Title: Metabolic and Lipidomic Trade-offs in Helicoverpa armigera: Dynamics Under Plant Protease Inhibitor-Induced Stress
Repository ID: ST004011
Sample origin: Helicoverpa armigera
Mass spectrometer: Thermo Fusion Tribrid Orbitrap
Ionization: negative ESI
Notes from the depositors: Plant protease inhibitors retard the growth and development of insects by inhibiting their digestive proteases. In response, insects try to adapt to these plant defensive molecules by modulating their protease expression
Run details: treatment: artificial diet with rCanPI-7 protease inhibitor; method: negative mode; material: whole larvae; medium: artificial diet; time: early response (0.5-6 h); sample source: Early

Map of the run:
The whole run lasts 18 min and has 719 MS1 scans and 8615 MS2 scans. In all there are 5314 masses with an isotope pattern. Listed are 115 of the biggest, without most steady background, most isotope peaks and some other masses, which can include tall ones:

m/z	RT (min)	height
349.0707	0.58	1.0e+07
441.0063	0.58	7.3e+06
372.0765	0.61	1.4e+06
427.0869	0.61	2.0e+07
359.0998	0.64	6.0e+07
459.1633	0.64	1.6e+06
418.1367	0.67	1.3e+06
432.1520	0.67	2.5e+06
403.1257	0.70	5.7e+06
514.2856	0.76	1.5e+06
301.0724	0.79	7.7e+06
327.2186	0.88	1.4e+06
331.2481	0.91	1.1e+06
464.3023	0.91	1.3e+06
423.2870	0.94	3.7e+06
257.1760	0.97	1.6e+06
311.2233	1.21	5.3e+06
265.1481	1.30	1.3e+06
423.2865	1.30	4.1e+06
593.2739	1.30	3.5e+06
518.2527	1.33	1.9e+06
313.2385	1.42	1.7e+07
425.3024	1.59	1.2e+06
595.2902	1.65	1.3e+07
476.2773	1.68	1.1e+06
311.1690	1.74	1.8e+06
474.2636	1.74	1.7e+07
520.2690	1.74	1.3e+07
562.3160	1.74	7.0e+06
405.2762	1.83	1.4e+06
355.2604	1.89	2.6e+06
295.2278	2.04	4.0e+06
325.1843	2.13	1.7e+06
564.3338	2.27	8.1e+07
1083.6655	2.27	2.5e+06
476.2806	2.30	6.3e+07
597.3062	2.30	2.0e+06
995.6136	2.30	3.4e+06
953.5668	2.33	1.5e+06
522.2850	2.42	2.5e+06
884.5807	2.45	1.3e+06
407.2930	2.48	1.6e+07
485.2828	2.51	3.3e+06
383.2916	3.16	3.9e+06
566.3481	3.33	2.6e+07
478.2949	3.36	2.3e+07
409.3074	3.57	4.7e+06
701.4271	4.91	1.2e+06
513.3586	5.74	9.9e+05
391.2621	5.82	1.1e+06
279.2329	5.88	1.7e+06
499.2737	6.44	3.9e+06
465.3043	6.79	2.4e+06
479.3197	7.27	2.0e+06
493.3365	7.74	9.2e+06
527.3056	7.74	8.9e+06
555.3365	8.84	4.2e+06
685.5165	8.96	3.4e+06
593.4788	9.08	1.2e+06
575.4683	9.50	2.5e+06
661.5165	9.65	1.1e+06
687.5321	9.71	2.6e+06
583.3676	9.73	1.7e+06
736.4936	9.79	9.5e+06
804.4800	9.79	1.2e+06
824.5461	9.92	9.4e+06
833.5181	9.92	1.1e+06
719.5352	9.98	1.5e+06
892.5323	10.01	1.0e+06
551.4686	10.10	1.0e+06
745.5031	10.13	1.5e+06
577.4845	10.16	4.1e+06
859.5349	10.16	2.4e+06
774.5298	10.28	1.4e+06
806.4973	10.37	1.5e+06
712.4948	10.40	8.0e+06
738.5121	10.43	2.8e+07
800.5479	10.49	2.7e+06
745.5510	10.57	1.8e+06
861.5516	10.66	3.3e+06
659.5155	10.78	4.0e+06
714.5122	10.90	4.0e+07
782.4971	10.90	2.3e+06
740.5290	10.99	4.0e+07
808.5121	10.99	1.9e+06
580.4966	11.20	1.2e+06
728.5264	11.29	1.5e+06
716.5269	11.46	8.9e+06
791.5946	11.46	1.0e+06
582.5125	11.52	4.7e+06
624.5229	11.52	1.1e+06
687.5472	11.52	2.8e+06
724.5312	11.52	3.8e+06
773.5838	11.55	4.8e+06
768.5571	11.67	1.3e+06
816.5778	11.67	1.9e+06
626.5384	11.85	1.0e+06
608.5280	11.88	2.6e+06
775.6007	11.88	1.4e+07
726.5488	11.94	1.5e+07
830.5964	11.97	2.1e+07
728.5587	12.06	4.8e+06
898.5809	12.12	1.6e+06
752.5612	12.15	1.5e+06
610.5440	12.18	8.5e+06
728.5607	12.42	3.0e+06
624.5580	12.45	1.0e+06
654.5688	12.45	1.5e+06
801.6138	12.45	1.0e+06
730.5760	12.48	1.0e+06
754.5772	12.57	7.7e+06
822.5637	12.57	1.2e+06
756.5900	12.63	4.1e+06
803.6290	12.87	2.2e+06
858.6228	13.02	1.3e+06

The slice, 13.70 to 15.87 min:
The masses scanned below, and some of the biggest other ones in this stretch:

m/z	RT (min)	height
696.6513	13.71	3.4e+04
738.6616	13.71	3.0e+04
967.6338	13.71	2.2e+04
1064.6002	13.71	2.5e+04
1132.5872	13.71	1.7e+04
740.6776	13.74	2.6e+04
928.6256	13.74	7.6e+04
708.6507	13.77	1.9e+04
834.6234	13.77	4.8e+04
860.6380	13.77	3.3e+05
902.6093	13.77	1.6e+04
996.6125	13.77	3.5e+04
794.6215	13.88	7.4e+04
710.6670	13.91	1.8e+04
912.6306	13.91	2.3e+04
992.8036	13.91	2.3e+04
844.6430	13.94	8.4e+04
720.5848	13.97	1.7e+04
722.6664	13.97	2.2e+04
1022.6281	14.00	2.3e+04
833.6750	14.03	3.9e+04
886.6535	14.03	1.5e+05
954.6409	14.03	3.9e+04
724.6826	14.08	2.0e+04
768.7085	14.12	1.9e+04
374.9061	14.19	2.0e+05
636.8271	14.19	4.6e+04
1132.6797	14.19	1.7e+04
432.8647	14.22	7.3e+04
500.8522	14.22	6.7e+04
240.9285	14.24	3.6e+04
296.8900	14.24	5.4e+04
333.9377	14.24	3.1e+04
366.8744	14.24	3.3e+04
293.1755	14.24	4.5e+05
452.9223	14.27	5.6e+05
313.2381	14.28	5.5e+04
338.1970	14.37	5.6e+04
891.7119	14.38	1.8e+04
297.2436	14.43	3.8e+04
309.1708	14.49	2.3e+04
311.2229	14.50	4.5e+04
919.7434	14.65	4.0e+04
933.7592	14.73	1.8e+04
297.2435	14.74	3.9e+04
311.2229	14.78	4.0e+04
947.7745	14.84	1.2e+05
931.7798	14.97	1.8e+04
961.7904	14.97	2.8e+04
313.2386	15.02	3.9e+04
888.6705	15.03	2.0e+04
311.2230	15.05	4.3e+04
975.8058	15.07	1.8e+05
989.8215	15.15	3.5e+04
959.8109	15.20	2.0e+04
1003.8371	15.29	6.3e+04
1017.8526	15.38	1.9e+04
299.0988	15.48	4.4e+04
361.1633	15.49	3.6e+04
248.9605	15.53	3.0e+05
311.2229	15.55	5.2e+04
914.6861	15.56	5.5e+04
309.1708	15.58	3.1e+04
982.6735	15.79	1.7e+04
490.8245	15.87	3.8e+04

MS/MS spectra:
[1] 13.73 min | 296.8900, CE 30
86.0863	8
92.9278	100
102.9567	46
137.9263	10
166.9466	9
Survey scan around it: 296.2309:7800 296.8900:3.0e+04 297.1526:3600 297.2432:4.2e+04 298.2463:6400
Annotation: Likely inorganic or metal-containing ion. A better scan would help confirm this. (p = 0.78) The spectrum may be mixed.

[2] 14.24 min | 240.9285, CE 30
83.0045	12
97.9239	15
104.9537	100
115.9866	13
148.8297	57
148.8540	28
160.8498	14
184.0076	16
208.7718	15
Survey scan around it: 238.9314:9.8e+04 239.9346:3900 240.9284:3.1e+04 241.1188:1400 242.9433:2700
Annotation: Likely inorganic or metal-containing ion. (p = 0.80)

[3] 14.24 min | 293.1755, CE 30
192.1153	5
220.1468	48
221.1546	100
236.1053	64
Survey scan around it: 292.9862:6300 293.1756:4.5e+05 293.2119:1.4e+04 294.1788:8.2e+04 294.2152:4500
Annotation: Formula C17H26O4 ([M-H]-), rings plus double bonds: 5. No structure assigned.
Fragment ions:
m/z 220.1468 C14H20O2-•
m/z 221.1546 C14H21O2- (loss of C3H4O2)
m/z 236.1053 C13H16O4-•

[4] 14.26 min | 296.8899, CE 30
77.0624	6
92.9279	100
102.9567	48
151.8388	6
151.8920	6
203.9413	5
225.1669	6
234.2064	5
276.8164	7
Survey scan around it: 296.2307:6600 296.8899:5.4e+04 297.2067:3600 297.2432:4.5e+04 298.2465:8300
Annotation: Likely inorganic or metal-containing ion. (p = 0.65) The spectrum may be mixed.

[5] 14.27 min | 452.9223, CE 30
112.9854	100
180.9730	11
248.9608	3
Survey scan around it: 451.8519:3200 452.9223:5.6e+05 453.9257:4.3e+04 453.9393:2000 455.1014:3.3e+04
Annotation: Reads as salt cluster ion (C7H7O14Na6-). (p = 0.96)

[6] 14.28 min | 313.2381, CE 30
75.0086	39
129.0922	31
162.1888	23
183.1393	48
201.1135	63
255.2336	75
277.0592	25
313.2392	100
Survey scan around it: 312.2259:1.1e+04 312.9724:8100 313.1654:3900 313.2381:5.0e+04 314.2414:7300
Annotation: Composition C18H33O4-; not identified further. (p = 0.91). Class: Fatty Acyls. Possibly formed in the source.
Fragment ions:
m/z 75.0086 C2H3O3-
m/z 129.0922 C7H13O2- (loss of C11H20O2)
m/z 183.1393 C11H19O2- (loss of C7H14O2)
m/z 201.1135 C10H17O4- (loss of C8H16)
m/z 255.2336 C16H31O2- (loss of C2H2O2)
m/z 313.2392 precursor

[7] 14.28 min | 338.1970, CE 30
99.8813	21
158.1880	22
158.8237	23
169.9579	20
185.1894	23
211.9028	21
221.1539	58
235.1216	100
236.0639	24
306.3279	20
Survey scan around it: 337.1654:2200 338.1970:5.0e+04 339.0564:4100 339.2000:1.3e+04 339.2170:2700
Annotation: Tentative composition C18H28NO5-.

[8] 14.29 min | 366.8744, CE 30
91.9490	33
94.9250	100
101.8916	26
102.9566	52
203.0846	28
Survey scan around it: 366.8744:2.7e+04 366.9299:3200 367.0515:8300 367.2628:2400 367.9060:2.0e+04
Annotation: Likely inorganic or metal-containing ion. (p = 0.65)

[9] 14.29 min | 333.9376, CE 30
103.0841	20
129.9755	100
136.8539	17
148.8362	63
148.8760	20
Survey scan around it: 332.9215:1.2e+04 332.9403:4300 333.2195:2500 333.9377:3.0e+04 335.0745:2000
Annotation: Likely inorganic or metal-containing ion. (p = 0.80)

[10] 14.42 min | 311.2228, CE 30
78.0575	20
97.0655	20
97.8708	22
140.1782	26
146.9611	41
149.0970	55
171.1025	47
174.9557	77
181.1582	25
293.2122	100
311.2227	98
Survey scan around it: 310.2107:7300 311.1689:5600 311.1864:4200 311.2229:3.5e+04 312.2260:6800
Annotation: Composition C18H31O4-; not identified further. (p = 1.00).
Fragment ions:
m/z 97.0655 C6H9O-
m/z 149.0970 C10H13O- (loss of C8H18O3)
m/z 171.1025 C9H15O3- (loss of C9H16O)
m/z 293.2122 C18H29O3- (loss of H2O)
m/z 311.2227 precursor

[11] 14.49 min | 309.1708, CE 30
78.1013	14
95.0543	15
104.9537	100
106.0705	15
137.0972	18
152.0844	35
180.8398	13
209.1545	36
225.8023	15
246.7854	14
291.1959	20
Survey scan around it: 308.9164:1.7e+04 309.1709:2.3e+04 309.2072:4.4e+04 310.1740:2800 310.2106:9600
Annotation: Tentative composition C17H25O5-. This spectrum alone may not be enough to confirm it. Much of the strong signal is not assigned to this ion. The spectrum may be mixed.

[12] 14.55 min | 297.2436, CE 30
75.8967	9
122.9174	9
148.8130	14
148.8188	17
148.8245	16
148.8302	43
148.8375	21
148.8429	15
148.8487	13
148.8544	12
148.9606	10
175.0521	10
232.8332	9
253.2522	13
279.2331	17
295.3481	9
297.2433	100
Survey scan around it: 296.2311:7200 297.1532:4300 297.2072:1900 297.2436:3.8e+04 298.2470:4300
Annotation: Tentative composition C18H33O3-. A better scan would help confirm this. Much of the strong signal is not assigned to this ion.

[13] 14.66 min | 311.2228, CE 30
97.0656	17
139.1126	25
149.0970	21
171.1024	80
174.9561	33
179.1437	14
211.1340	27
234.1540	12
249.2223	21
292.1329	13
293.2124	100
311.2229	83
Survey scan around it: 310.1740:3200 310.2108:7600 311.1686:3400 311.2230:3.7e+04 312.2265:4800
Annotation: Composition C18H31O4-; not identified further. (p = 1.00).
Fragment ions:
m/z 97.0656 C6H9O-
m/z 139.1126 C9H15O- (loss of C9H16O3)
m/z 149.0970 C10H13O- (loss of C8H18O3)
m/z 171.1024 C9H15O3- (loss of C9H16O)
m/z 179.1437 C12H19O- (loss of C6H12O3)
m/z 211.1340 C12H19O3- (loss of C6H12O)
m/z 249.2223 C17H29O- (loss of CH2O3)
m/z 293.2124 C18H29O3- (loss of H2O)
m/z 311.2229 precursor

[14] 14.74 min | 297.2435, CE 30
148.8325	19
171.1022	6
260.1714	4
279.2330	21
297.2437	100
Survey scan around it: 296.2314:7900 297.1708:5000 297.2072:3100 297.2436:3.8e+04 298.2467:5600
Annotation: Composition C18H33O3-; not identified further. (p = 1.00). Class: Fatty Acyls.
Fragment ions:
m/z 171.1022 C9H15O3- (loss of C9H18)
m/z 279.2330 C18H31O2- (loss of H2O)
m/z 297.2437 precursor

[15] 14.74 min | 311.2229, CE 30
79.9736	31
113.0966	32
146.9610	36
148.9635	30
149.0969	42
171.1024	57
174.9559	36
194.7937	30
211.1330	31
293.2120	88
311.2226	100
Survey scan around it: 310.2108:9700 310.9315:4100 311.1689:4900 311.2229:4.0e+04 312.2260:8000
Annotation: Composition C18H31O4-; not identified further. (p = 1.00).
Fragment ions:
m/z 113.0966 C7H13O- (loss of C11H18O3)
m/z 149.0969 C10H13O- (loss of C8H18O3)
m/z 171.1024 C9H15O3- (loss of C9H16O)
m/z 211.1330 C12H19O3- (loss of C6H12O)
m/z 293.2120 C18H29O3- (loss of H2O)
m/z 311.2226 precursor

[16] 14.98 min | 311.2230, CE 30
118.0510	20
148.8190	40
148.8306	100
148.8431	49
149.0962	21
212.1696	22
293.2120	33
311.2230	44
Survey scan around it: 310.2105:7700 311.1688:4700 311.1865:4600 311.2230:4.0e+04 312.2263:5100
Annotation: Composition C18H31O4-; not identified further. Much of the strong signal is not assigned to this ion.

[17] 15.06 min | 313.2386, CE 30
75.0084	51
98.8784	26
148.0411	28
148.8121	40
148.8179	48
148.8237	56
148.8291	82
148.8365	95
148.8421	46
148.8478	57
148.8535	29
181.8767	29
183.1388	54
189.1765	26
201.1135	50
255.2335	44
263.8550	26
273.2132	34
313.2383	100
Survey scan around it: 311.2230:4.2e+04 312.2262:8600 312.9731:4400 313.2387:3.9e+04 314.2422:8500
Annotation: C18H33O4-; most likely C18H34O4 as [M-H]-. No structure assigned. Much of the strong signal is not assigned to this ion.

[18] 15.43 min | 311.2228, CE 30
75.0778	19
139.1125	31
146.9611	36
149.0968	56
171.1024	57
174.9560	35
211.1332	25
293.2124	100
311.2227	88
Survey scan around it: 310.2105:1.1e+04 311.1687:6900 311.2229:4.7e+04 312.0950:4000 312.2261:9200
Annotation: Tentative composition C18H31O4-. (p = 0.67).
Fragment ions:
m/z 139.1125 C9H15O- (loss of C9H16O3)
m/z 149.0968 C10H13O- (loss of C8H18O3)
m/z 171.1024 C9H15O3- (loss of C9H16O)
m/z 211.1332 C12H19O3- (loss of C6H12O)
m/z 293.2124 C18H29O3- (loss of H2O)
m/z 311.2227 precursor

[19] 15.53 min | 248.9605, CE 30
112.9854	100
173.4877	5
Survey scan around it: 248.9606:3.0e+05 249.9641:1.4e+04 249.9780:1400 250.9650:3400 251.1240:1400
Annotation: Likely inorganic or metal-containing ion. A better scan would help confirm this. (p = 0.78)

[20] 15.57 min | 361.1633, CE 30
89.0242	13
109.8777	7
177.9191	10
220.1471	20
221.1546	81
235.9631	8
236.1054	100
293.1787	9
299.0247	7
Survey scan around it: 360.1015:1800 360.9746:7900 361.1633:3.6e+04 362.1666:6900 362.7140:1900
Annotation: Tentatively CC(C)(C)C1=CC(O)(CCC(=O)O)C=C(C(C)(C)C)C1=O (C17H26O4, [M-H+HCOONa]-). This ion alone may not settle the call. (p = 0.59).
Fragment ions:
m/z 89.0242 C3H5O3-
m/z 220.1471 C14H20O2-•
m/z 221.1546 C14H21O2- (loss of C4H5NaO4)
m/z 236.1054 C13H16O4-•

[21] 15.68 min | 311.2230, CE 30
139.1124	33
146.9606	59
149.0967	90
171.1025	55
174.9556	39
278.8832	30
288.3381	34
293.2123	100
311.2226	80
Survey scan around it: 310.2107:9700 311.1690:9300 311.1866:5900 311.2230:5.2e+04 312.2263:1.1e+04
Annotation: Composition C18H31O4-; not identified further. (p = 1.00).
Fragment ions:
m/z 139.1124 C9H15O- (loss of C9H16O3)
m/z 149.0967 C10H13O- (loss of C8H18O3)
m/z 171.1025 C9H15O3- (loss of C9H16O)
m/z 293.2123 C18H29O3- (loss of H2O)
m/z 311.2226 precursor

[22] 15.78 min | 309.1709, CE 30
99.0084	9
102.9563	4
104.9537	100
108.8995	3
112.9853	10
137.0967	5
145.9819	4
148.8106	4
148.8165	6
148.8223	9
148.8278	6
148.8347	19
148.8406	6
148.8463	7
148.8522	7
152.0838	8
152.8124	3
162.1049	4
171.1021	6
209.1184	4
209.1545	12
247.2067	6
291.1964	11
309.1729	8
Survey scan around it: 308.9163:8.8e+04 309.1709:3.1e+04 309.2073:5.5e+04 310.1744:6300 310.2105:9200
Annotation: Tentative composition C17H25O5-. This spectrum alone may not be enough to confirm it. Much of the strong signal is not assigned to this ion. The spectrum may be mixed.

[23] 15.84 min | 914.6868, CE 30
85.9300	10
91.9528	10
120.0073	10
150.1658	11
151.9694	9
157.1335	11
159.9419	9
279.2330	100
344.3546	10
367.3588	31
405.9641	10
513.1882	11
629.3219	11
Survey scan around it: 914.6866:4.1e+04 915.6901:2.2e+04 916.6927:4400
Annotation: Likely the lipid PC 42:2 (C50H96NO8P, [M+HCOO]-). (p = 0.77).
Fragment ions:
m/z 279.2330 C18H31O2-
m/z 344.3546 C21H46NO2-
m/z 367.3588 C24H47O2-

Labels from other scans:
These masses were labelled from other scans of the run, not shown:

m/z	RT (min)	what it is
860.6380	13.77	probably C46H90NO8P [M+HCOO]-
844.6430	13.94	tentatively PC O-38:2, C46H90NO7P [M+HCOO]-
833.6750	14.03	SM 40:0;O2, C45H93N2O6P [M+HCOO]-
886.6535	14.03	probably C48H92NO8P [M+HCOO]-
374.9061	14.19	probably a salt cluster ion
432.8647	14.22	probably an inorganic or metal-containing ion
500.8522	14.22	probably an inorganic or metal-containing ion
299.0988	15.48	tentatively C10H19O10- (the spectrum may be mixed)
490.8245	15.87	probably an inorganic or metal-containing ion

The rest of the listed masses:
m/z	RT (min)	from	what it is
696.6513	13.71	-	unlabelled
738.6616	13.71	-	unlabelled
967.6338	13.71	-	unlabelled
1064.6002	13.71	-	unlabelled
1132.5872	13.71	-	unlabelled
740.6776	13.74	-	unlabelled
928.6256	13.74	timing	probably [M+HCOO+HCOONa]- of the molecule that gives 860.6380 (C46H90NO8P)
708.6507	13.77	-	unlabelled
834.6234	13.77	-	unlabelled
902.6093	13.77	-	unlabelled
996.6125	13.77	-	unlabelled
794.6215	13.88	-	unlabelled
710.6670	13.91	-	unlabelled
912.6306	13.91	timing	probably [M+HCOO+HCOONa]- of the molecule that gives 844.6430 (tentatively PC O-38:2)
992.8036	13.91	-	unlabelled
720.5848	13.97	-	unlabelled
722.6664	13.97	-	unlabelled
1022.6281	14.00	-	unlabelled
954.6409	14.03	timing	probably [M+HCOO+HCOONa]- of the molecule that gives 886.6535 (C48H92NO8P)
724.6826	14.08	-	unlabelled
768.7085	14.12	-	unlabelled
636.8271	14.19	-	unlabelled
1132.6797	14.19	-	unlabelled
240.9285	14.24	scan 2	probably an inorganic or metal-containing ion
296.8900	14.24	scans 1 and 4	probably an inorganic or metal-containing ion
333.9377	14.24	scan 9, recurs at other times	probably an inorganic or metal-containing ion (perhaps background, or a peak's tail)
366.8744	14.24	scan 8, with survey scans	probably an isotope peak of 364.8773
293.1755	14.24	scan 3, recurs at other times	probably C17H26O4 [M-H]- (perhaps background, or a peak's tail)
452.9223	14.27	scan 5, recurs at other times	probably a salt cluster ion (perhaps background, or a peak's tail)
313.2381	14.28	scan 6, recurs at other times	C18H33O4- (perhaps background, or a peak's tail)
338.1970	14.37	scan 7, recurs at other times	tentatively C18H28NO5- (perhaps background, or a peak's tail)
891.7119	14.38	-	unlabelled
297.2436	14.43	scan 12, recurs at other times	tentatively C18H33O3- (the spectrum may be mixed) (perhaps background, or a peak's tail)
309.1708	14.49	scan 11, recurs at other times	tentatively C17H25O5- (the spectrum may be mixed) (perhaps background, or a peak's tail)
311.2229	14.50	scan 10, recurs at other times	C18H31O4- (perhaps background, or a peak's tail)
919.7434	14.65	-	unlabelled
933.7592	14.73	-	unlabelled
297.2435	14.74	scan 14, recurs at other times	C18H33O3- (perhaps background, or a peak's tail)
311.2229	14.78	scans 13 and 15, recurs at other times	C18H31O4- (perhaps background, or a peak's tail)
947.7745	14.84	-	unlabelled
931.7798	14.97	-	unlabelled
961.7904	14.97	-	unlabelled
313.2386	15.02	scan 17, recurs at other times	probably C18H34O4 [M-H]- (the spectrum may be mixed) (perhaps background, or a peak's tail)
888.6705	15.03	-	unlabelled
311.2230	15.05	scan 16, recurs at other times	probably C18H31O4- (the spectrum may be mixed) (perhaps background, or a peak's tail)
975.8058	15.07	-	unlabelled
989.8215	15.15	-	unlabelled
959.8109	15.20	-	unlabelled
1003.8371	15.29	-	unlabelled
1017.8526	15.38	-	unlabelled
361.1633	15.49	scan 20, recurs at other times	tentatively CC(C)(C)C1=CC(O)(CCC(=O)O)C=C(C(C)(C)C)C1=O, C17H26O4 [M-H+HCOONa]-, usually a lab contaminant (perhaps background, or a peak's tail)
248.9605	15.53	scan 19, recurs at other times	probably an inorganic or metal-containing ion (perhaps background, or a peak's tail)
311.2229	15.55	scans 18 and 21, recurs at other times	tentatively C18H31O4- (perhaps background, or a peak's tail)
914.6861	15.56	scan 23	likely PC 42:2, C50H96NO8P [M+HCOO]-
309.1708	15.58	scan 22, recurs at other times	tentatively C17H25O5- (the spectrum may be mixed) (perhaps background, or a peak's tail)
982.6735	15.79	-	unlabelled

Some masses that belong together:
- At 13.77 min, 2 masses probably come from one molecule, C46H90NO8P: 860.6380 [M+HCOO]- and 928.6256 [M+HCOO+HCOONa]-.
- At 13.94 min, 2 masses probably come from one molecule, tentatively PC O-38:2 (C46H90NO7P): 844.6430 [M+HCOO]- and 912.6306 [M+HCOO+HCOONa]-.
- At 14.03 min, 2 masses probably come from one molecule, C48H92NO8P: 886.6535 [M+HCOO]- and 954.6409 [M+HCOO+HCOONa]-.